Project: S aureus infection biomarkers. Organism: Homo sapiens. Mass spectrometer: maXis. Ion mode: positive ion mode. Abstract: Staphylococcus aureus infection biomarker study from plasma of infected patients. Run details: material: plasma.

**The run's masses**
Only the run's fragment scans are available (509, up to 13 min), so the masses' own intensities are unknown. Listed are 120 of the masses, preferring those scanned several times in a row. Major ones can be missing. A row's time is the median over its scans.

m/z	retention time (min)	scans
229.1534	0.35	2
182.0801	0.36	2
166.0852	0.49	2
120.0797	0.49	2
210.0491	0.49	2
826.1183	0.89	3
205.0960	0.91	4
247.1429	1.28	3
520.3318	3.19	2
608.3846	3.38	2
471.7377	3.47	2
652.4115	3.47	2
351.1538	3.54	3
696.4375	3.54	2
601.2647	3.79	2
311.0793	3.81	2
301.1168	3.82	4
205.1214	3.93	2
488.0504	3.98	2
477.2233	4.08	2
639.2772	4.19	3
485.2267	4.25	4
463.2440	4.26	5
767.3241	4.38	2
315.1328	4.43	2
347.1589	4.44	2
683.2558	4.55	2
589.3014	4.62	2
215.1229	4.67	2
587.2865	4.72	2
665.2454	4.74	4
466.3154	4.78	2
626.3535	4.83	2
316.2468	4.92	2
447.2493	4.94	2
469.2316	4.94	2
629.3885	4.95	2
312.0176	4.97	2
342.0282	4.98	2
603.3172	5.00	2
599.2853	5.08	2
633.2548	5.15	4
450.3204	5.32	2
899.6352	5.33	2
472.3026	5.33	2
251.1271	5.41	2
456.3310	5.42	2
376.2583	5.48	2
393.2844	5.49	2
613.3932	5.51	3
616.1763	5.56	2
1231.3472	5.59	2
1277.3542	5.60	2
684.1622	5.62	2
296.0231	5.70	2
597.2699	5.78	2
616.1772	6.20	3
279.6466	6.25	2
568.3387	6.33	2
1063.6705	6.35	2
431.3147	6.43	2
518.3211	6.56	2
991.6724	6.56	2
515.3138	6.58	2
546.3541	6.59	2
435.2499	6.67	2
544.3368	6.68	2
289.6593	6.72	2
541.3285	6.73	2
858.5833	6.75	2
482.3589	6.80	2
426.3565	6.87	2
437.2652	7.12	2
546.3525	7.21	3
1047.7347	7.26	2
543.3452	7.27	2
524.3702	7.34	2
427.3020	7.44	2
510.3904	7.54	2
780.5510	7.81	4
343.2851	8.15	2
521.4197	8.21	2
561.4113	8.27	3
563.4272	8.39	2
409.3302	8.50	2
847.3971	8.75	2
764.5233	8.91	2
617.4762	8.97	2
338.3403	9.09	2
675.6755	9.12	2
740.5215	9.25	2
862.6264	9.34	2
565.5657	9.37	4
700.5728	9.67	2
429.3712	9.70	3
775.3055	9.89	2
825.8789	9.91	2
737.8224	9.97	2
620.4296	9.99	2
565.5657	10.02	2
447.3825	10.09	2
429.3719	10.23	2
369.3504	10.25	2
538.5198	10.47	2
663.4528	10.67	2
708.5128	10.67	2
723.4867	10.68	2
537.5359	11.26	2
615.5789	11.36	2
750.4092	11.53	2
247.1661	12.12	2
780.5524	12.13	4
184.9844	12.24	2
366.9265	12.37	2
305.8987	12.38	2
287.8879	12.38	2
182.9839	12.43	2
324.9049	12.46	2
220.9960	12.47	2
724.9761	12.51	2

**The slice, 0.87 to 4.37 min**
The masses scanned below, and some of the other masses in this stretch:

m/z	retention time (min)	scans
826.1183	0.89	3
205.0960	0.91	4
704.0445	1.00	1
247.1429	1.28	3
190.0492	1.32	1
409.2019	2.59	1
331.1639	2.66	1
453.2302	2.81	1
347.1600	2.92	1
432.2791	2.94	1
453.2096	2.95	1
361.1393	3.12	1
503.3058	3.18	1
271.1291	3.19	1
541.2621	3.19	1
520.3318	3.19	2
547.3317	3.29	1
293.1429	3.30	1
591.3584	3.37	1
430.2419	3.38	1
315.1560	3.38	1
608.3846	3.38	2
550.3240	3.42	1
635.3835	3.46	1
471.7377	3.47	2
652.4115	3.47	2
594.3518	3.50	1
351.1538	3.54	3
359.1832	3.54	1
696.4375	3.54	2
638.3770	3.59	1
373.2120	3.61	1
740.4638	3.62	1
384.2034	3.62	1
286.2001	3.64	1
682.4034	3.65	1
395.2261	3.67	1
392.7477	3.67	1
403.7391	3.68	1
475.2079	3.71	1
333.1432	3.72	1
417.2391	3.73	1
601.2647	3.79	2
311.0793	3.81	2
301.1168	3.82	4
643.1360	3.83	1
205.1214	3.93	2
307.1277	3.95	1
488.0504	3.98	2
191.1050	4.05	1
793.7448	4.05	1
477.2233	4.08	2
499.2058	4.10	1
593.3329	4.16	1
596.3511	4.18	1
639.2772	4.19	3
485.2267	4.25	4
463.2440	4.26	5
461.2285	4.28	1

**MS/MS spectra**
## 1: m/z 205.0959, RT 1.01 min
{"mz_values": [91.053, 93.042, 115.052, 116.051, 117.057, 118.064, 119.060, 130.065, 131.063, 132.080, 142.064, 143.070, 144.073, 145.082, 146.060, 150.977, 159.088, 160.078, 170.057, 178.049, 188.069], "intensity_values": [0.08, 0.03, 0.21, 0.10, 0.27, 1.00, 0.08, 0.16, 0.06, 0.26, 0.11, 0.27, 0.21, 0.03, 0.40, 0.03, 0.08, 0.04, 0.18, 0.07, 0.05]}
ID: Tentative: Tryptophan (C11H12N2O2, [M+H]+), NC(Cc1c[nH]c2ccccc12)C(=O)O, or a close isomer. Belongs to Indoles and derivatives.
Fragment ions:
188.069 C11H10NO2+ loss of NH3
146.060 C9H8NO+ loss of C2H5NO
142.064 C10H8N+ loss of CH5NO2
132.080 C9H10N+ loss of C2H3NO2
130.065 C9H8N+ loss of C2H5NO2
118.064 C8H8N+ loss of C3H5NO2
115.052 C9H7+ loss of C2H6N2O2
91.053 C7H7+ loss of C4H6N2O2

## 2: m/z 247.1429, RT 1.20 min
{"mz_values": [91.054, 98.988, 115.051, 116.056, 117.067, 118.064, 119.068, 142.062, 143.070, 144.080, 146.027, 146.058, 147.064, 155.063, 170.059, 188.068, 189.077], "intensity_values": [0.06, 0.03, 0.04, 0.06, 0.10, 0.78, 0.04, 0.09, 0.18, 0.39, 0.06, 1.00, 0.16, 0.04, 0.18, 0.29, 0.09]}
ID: Composition C14H19N2O2+; not identified further. Class: Carboxylic acids and derivatives.
Fragment ions:
188.068 C11H10NO2+ loss of C3H9N
170.059 C11H8NO+
146.058 C9H8NO+ loss of C5H11NO
144.080 C10H10N+ loss of C4H9NO2
118.064 C8H8N+ loss of C6H11NO2
91.054 C7H7+ loss of C7H12N2O2

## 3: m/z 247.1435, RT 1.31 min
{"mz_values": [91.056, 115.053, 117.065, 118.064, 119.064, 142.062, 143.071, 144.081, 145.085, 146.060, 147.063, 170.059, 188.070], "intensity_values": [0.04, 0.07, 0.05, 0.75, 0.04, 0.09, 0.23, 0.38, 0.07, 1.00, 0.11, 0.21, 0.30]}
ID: Composition C14H19N2O2+; not identified further. Class: Carboxylic acids and derivatives.
Fragment ions:
188.070 C11H10NO2+ loss of C3H9N
170.059 C11H8NO+
146.060 C9H8NO+ loss of C5H11NO
144.081 C10H10N+ loss of C4H9NO2
118.064 C8H8N+ loss of C6H11NO2
117.065 C4H9N2O2+ loss of C10H10
115.053 C9H7+ loss of C5H12N2O2

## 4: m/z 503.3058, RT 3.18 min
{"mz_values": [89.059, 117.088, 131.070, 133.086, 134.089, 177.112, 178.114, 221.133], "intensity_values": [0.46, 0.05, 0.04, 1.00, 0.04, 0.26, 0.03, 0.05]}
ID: Neutral formula C22H46O12 ([M+H]+); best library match undecaethylene glycol, SMILES OCCOCCOCCOCCOCCOCCOCCOCCOCCOCCOCCO. (Organic oxygen compounds > Organooxygen compounds).
Fragment ions:
177.112 C8H17O4+
133.086 C6H13O3+
131.070 C6H11O3+
89.059 C4H9O2+

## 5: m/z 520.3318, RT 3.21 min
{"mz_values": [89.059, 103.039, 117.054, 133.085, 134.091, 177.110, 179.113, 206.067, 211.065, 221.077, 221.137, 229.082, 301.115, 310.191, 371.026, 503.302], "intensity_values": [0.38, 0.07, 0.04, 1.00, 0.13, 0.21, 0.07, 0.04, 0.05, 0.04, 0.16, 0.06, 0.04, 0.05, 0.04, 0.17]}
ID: Elutes with scan 4, and together they fit one molecule, C22H46O12, as [M+H]+ there and [M+NH4]+ here. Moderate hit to undecaethylene glycol, C(COCCOCCOCCOCCOCCO)OCCOCCOCCOCCOCCO; C22H46O12 as [M+NH4]+. The formula is firmer than the structure. Class: Organooxygen compounds.
Fragment ions:
503.302 C22H47O12+ loss of NH3
221.137 C10H21O5+
177.110 C8H17O4+
133.085 C6H13O3+
89.059 C4H9O2+

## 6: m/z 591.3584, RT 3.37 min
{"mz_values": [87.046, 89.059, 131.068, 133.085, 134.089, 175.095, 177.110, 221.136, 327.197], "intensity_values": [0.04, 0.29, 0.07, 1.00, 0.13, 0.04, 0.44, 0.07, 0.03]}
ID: Formula C26H54O14, ion [M+H]+. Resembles HO-PEG13-OH (OCCOCCOCCOCCOCCOCCOCCOCCOCCOCCOCCOCCOCCO) but not peak for peak; possibly an isomer.
Fragment ions:
221.136 C10H21O5+
177.110 C8H17O4+
175.095 C8H15O4+
133.085 C6H13O3+
131.068 C6H11O3+
89.059 C4H9O2+

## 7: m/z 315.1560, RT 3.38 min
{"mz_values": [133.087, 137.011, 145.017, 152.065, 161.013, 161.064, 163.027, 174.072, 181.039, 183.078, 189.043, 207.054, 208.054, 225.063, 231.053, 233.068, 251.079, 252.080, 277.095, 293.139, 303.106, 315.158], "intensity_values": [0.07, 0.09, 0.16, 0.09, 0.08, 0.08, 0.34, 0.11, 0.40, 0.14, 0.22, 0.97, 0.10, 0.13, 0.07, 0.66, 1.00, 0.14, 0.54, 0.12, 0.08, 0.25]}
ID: Not annotated.

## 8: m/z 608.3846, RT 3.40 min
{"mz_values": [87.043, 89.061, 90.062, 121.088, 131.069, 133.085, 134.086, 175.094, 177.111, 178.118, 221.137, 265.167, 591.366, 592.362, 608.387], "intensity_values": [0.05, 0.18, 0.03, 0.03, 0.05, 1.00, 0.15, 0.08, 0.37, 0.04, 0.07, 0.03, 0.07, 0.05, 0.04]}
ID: Appears at about the same time as scan 6, and the two masses fit one molecule, C26H54O14, as [M+H]+ there and [M+NH4]+ here. Level 3: C26H54O14 | [M+NH4]+ | HO-PEG13-OH or isomer | OCCOCCOCCOCCOCCOCCOCCOCCOCCOCCOCCOCCOCCO.
Fragment ions:
608.387 precursor
221.137 C10H21O5+
177.111 C8H17O4+
133.085 C6H13O3+
87.043 C4H7O2+

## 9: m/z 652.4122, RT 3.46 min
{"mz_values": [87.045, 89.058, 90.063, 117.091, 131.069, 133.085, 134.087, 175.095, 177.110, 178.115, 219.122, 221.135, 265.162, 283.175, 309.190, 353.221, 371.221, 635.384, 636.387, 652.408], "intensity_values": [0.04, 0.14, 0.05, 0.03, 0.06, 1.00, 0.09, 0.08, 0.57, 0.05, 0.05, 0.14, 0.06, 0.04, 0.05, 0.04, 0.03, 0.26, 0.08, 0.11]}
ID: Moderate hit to HO-PEG14-OH, OCCOCCOCCOCCOCCOCCOCCOCCOCCOCCOCCOCCOCCOCCO; C28H58O15 as [M+NH4]+. The formula is firmer than the structure.
Fragment ions:
652.408 precursor
221.135 C10H21O5+
177.110 C8H17O4+
175.095 C8H15O4+
133.085 C6H13O3+
131.069 C6H11O3+
117.091 C6H13O2+
89.058 C4H9O2+

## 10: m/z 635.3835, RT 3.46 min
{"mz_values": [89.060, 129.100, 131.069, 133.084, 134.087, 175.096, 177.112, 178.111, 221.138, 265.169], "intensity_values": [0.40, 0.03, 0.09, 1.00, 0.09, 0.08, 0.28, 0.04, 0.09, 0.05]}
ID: Appears at about the same time as scan 9, and the two masses fit one molecule, C28H58O15, as [M+NH4]+ there and [M+H]+ here. Tentatively HO-PEG14-OH, OCCOCCOCCOCCOCCOCCOCCOCCOCCOCCOCCOCCOCCOCCO (C28H58O15, [M+H]+). Class: Organooxygen compounds.
Ranked candidates for C28H58O15 [M+H]+:
0.66 HO-PEG14-OH, OCCOCCOCCOCCOCCOCCOCCOCCOCCOCCOCCOCCOCCOCCO
0.34 not listed
Fragment ions:
221.138 C10H21O5+
177.112 C8H17O4+
175.096 C8H15O4+
133.084 C6H13O3+
131.069 C6H11O3+
89.060 C4H9O2+

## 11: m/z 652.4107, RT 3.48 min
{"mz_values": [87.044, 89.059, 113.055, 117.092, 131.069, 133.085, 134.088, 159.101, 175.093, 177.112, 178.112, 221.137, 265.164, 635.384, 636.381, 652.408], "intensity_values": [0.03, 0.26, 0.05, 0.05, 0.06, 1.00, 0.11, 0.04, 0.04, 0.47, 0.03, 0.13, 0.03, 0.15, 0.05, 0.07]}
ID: C28H58O15, [M+NH4]+: HO-PEG14-OH or an isomer (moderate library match). O(CCOCCOCCOCCOCCOCCO)CCOCCOCCOCCOCCOCCOCCOCCO.
Fragment ions:
652.408 precursor
221.137 C10H21O5+
177.112 C8H17O4+
133.085 C6H13O3+
131.069 C6H11O3+
89.059 C4H9O2+
87.044 C4H7O2+

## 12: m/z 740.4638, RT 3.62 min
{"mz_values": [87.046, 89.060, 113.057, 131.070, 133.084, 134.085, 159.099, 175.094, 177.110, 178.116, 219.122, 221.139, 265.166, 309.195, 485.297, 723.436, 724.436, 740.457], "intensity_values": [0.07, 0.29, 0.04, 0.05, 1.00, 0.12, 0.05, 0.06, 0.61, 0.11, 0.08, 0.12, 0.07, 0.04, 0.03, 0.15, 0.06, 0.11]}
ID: Tentatively HO-PEG16-OH, OCCOCCOCCOCCOCCOCCOCCOCCOCCOCCOCCOCCOCCOCCOCCOCCO (C32H66O17, [M+NH4]+). Class: Organooxygen compounds.
Ranked candidates for C32H66O17 [M+NH4]+:
0.68 HO-PEG16-OH, OCCOCCOCCOCCOCCOCCOCCOCCOCCOCCOCCOCCOCCOCCOCCOCCO
0.32 not listed
Fragment ions:
740.457 precursor
723.436 C32H67O17+ loss of NH3
219.122 C10H19O5+
177.110 C8H17O4+
133.084 C6H13O3+
131.070 C6H11O3+
89.060 C4H9O2+

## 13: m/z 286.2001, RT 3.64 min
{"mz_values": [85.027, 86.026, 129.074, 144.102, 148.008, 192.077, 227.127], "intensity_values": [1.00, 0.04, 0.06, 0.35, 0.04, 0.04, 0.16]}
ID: Fragments are those of a acylcarnitine. Mass fits CAR 8:1, C15H27NO4, as [M+H]+. The chain is known only by its carbons and double bonds.
Fragment ions:
227.127 C12H19O4+ loss of C3H9N
144.102 C7H14NO2+ loss of C8H14O2
85.027 C4H5O2+

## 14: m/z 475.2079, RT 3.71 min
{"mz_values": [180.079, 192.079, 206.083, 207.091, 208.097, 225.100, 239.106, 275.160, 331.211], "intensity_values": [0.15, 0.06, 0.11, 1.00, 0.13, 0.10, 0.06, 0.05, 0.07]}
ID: Best ion formula, uncertain: C25H27N6O4+.
Fragment ions:
239.106 C16H15O2+
225.100 C14H13N2O+
208.097 C11H14NO3+
207.091 C14H11N2+
192.079 C14H10N+
180.079 C13H10N+

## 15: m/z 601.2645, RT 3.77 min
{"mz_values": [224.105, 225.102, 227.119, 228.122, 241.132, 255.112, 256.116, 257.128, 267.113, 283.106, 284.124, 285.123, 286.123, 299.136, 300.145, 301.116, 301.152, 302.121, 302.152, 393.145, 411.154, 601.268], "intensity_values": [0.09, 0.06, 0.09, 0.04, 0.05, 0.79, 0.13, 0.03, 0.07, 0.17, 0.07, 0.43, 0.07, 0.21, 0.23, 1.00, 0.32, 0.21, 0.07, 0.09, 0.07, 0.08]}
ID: Likely formula C33H36N4O7 ([M+H]+, ion C33H37N4O7+). Class: Tetrapyrroles and derivatives.
Fragment ions:
601.268 precursor
302.152 C21H20NO+
301.152 C17H21N2O3+
301.116 C16H17N2O4+
299.136 C17H19N2O3+
285.123 C16H17N2O3+
283.106 C16H15N2O3+
255.112 C15H15N2O2+
241.132 C15H17N2O+
225.102 C14H13N2O+
224.105 C15H14NO+

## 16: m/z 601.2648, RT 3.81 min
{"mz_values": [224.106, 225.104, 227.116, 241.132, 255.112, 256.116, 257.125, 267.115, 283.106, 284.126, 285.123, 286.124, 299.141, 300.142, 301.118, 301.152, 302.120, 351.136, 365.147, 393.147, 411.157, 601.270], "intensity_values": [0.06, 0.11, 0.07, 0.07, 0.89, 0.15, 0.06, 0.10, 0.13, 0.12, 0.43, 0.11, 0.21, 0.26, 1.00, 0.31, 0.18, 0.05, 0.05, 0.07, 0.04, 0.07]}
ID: Likely formula C33H36N4O7 ([M+H]+, ion C33H37N4O7+). Class: Tetrapyrroles and derivatives.
Fragment ions:
411.157 C27H23O4+ loss of C6H14N4O3
393.147 C27H21O3+
365.147 C21H21N2O4+
351.136 C25H19O2+
301.152 C17H21N2O3+
301.118 C16H17N2O4+
300.142 C14H22NO6+
299.141 C22H19O+
285.123 C16H17N2O3+
284.126 C17H18NO3+
283.106 C16H15N2O3+
257.125 C15H17N2O2+
255.112 C15H15N2O2+
241.132 C15H17N2O+
227.116 C14H15N2O+
224.106 C15H14NO+

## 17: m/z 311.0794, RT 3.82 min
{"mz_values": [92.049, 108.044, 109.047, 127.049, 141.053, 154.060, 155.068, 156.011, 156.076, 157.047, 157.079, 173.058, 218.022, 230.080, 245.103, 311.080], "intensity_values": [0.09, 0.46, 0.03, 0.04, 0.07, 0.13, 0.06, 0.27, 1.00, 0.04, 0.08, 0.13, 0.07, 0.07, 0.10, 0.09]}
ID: Composition C12H15N4O4S+; not identified further. Class: Benzene and substituted derivatives.
Fragment ions:
311.080 precursor
245.103 C12H13N4O2+ loss of H2O2S
218.022 C6H8N3O4S+ loss of C6H7N
156.076 C6H10N3O2+ loss of C6H5NO2S
156.011 C6H6NO2S+ loss of C6H9N3O2
154.060 C6H8N3O2+ loss of C6H7NO2S
141.053 C7H9O3+ loss of C5H6N4OS
108.044 C6H6NO+
92.049 C6H6N+

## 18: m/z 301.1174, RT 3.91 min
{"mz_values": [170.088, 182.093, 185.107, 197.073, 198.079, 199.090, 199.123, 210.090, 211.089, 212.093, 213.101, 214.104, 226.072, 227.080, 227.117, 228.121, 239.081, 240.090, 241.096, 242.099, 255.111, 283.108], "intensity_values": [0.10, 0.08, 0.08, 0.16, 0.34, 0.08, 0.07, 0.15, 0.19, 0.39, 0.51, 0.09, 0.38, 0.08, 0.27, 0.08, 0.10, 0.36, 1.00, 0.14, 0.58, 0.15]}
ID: Likely formula C16H16N2O4 ([M+H]+, ion C16H17N2O4+).
Fragment ions:
283.108 C16H15N2O3+ loss of H2O
255.111 C15H15N2O2+ loss of CH2O2
241.096 C14H13N2O2+ loss of C2H4O2
239.081 C14H11N2O2+ loss of C2H6O2
227.117 C14H15N2O+ loss of C2H2O3
227.080 C13H11N2O2+ loss of C3H6O2
213.101 C13H13N2O+ loss of C3H4O3
210.090 C14H12NO+ loss of C2H5NO3
199.123 C13H15N2+ loss of C3H2O4
185.107 C12H13N2+ loss of C4H4O4

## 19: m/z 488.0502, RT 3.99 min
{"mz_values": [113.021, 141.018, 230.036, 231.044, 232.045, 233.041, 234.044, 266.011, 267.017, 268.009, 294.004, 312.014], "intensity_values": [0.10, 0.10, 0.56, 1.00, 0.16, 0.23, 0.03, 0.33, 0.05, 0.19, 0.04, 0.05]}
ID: Likely formula C20H19Cl2NO9 ([M+H]+, ion C20H20Cl2NO9+). Class: Organooxygen compounds.
Fragment ions:
268.009 C10H6NO8+
266.011 C13H10Cl2NO+
233.041 C6H14ClO7+
230.036 C13H9ClNO+
141.018 C6H5O4+

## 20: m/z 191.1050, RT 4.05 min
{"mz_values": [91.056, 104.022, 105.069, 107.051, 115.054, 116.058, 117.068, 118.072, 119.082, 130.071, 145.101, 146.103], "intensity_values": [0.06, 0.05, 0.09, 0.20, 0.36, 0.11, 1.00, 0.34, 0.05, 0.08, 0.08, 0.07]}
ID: Best ion formula, uncertain: C12H15O2+. May be an in-source fragment.
Fragment ions:
145.101 C11H13+ loss of CH2O2
117.068 C9H9+ loss of C3H6O2
115.054 C9H7+ loss of C3H8O2
105.069 C8H9+ loss of C4H6O2

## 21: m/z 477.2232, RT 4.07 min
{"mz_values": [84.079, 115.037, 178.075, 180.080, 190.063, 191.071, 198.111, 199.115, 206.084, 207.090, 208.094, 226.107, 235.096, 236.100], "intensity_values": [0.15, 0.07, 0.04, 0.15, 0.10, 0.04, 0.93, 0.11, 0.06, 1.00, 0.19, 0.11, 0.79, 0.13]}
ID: Best ion formula, uncertain: C25H29N6O4+.
Fragment ions:
207.090 C14H11N2+
198.111 C10H16NO3+
190.063 C14H8N+
180.080 C13H10N+
84.079 C5H10N+

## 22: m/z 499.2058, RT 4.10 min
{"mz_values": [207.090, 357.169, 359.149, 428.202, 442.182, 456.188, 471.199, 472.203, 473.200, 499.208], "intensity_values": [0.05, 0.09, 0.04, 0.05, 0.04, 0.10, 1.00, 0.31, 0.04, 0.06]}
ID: Best ion formula, uncertain: C25H28N6NaO4+. Another ion of the same compound would help confirm this.

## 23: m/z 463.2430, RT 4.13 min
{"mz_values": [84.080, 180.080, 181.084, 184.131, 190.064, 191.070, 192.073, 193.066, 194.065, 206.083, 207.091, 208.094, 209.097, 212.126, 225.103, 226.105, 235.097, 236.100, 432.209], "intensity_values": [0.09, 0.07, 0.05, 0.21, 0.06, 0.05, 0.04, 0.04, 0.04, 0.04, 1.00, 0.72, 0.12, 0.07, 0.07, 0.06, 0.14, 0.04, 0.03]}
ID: Likely formula C25H30N6O3 ([M+H]+, ion C25H31N6O3+). A better scan would help confirm this.
Fragment ions:
235.097 C14H11N4+
225.103 C14H13N2O+
207.091 C14H11N2+
191.070 C11H11O3+
190.064 C14H8N+
184.131 C10H18NO2+
180.080 C13H10N+
84.080 C5H10N+

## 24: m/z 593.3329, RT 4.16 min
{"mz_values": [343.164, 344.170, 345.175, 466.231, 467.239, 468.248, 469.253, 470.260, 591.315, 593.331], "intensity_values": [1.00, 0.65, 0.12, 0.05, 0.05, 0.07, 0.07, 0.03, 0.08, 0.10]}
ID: Likely formula C33H44N4O6 ([M+H]+, ion C33H45N4O6+). Class: Tetrapyrroles and derivatives.
Ranked candidates for C33H44N4O6 [M+H]+:
0.12 CCC1=C(C)C(=O)NC1CC1=NC(=Cc2[nH]c(CC3NC(=O)C(CC)C3C)c(C)c2CCC(=O)O)C(CCC(=O)O)=C1C (in silico)
0.04 CCC=C(C)C(Cc1[nH]c(C=C2N=C(CC3NC(=O)C(C)=C3CC)C(C)=C2CCC(=O)O)c(CCC(=O)O)c1C)NC=O
0.84 not listed
Fragment ions:
593.331 precursor
469.253 C28H37O6+ loss of C5H8N4
467.239 C28H35O6+ loss of C5H10N4
343.164 C19H23N2O4+

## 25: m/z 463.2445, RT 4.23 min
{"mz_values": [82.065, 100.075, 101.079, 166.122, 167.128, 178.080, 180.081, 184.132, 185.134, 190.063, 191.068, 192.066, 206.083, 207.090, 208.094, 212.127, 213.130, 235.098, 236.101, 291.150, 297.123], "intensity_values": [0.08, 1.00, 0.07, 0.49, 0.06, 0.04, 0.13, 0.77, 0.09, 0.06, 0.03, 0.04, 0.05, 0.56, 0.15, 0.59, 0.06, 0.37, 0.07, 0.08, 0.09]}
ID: Likely formula C25H30N6O3 ([M+H]+, ion C25H31N6O3+).
Fragment ions:
235.098 C14H11N4+
212.127 C11H18NO3+
207.090 C14H11N2+
190.063 C14H8N+
184.132 C10H18NO2+
180.081 C13H10N+
166.122 C10H16NO+
100.075 C5H10NO+
82.065 C5H8N+

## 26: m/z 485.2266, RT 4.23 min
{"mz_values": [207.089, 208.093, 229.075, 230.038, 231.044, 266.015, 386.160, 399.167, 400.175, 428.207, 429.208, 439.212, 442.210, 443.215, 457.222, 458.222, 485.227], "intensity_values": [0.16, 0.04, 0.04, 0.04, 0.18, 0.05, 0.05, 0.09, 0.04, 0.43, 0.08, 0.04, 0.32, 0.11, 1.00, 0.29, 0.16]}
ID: Comes out with scan 23, and together they fit one molecule, C25H30N6O3, as [M+H]+ there and [M+Na]+ here. The ion is then C25H30N6NaO3+.

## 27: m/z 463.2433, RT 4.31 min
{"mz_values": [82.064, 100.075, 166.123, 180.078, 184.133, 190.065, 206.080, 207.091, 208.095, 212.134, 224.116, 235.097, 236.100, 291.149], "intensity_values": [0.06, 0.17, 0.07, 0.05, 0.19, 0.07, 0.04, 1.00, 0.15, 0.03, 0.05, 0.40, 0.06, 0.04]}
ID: Likely formula C25H30N6O3 ([M+H]+, ion C25H31N6O3+).
Fragment ions:
291.149 C19H19N2O+ loss of C6H12N4O2
235.097 C14H11N4+
224.116 C14H14N3+
207.091 C14H11N2+
206.080 C11H12NO3+
190.065 C14H8N+
184.133 C10H18NO2+
180.078 C13H10N+
166.123 C10H16NO+
100.075 C5H10NO+
82.064 C5H8N+

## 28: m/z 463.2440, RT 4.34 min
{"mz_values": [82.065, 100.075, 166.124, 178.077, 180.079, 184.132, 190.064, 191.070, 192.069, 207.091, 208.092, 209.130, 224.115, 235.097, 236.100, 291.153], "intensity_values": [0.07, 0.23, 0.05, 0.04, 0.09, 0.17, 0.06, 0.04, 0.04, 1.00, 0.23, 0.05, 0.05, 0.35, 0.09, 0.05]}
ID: Likely formula C25H30N6O3 ([M+H]+, ion C25H31N6O3+).
Fragment ions:
291.153 C13H19N6O2+ loss of C12H12O
235.097 C14H11N4+
224.115 C14H14N3+
209.130 C16H17+
207.091 C14H11N2+
191.070 C11H11O3+
190.064 C14H8N+
184.132 C10H18NO2+
180.079 C13H10N+
100.075 C5H10NO+
82.065 C5H8N+

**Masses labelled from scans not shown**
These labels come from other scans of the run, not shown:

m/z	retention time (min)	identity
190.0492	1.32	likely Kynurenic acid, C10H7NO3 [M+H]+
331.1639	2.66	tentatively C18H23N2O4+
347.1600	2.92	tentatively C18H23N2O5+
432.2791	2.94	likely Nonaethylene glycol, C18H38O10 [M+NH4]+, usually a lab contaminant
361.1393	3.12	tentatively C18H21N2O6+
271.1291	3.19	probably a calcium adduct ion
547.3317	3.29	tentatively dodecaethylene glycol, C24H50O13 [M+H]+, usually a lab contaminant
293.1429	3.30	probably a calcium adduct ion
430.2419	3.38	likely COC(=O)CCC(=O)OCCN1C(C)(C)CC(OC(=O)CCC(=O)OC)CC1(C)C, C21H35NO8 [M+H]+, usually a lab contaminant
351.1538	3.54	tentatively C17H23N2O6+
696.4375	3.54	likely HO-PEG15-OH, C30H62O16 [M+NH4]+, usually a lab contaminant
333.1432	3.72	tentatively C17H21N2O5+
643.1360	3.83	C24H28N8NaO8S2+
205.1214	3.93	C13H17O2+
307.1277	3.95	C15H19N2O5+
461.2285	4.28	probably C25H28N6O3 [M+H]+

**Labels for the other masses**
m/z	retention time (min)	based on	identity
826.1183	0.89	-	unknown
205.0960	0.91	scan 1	tentatively Tryptophan or an isomer, C11H12N2O2 [M+H]+
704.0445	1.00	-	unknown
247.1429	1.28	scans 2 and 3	C14H19N2O2+
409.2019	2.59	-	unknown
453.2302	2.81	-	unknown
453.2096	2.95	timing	probably [M+K]+ of the molecule that gives 432.2791 (likely Nonaethylene glycol), usually a lab contaminant
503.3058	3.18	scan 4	putatively undecaethylene glycol, C22H46O12 [M+H]+, usually a lab contaminant
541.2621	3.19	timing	probably [M+K]+ of the molecule that gives 503.3058 (putatively undecaethylene glycol), usually a lab contaminant
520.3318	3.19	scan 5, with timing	probably [M+NH4]+ of the molecule that gives 503.3058 (putatively undecaethylene glycol), usually a lab contaminant
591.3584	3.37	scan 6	tentatively HO-PEG13-OH or an isomer, C26H54O14 [M+H]+, usually a lab contaminant
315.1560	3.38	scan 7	unknown
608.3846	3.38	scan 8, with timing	probably [M+NH4]+ of the molecule that gives 591.3584 (tentatively HO-PEG13-OH or an isomer), usually a lab contaminant
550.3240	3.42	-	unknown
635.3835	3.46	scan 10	tentatively HO-PEG14-OH, C28H58O15 [M+H]+, usually a lab contaminant
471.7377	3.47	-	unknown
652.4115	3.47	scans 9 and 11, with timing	probably [M+NH4]+ of the molecule that gives 635.3835 (tentatively HO-PEG14-OH), usually a lab contaminant
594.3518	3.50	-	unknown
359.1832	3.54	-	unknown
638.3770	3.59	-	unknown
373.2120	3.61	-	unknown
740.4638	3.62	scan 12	tentatively HO-PEG16-OH, C32H66O17 [M+NH4]+, usually a lab contaminant
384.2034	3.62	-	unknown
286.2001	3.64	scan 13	CAR 8:1, C15H27NO4 [M+H]+
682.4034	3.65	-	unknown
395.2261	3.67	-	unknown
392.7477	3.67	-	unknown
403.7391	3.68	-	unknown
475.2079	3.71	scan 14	tentatively C25H27N6O4+
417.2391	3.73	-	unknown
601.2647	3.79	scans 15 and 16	probably C33H36N4O7 [M+H]+
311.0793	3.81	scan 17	C12H15N4O4S+
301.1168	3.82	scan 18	probably C16H16N2O4 [M+H]+
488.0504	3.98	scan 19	probably C20H19Cl2NO9 [M+H]+
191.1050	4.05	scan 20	tentatively C12H15O2+
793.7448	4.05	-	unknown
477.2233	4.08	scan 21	tentatively C25H29N6O4+
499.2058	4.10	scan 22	tentatively C25H28N6NaO4+
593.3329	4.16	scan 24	probably C33H44N4O6 [M+H]+
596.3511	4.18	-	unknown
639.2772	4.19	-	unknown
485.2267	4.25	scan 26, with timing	probably [M+Na]+ of the molecule that gives 463.2440 (C25H30N6O3)
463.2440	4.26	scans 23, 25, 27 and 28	probably C25H30N6O3 [M+H]+

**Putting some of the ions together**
- At 2.94 min, 2 masses probably come from one molecule, likely Nonaethylene glycol (C18H38O10), usually a lab contaminant: 432.2791 [M+NH4]+ and 453.2096 [M+K]+.
- At 3.18 min, 3 masses probably come from one molecule, putatively undecaethylene glycol (C22H46O12), usually a lab contaminant: 503.3058 [M+H]+, 520.3318 [M+NH4]+ and 541.2621 [M+K]+.
- At 3.37 min, 2 masses probably come from one molecule, tentatively HO-PEG13-OH or an isomer (C26H54O14), usually a lab contaminant: 591.3584 [M+H]+ and 608.3846 [M+NH4]+.
- At 3.46 min, 2 masses probably come from one molecule, tentatively HO-PEG14-OH (C28H58O15), usually a lab contaminant: 635.3835 [M+H]+ and 652.4115 [M+NH4]+.
- At 4.26 min, 2 masses probably come from one molecule, C25H30N6O3: 463.2440 [M+H]+ and 485.2267 [M+Na]+.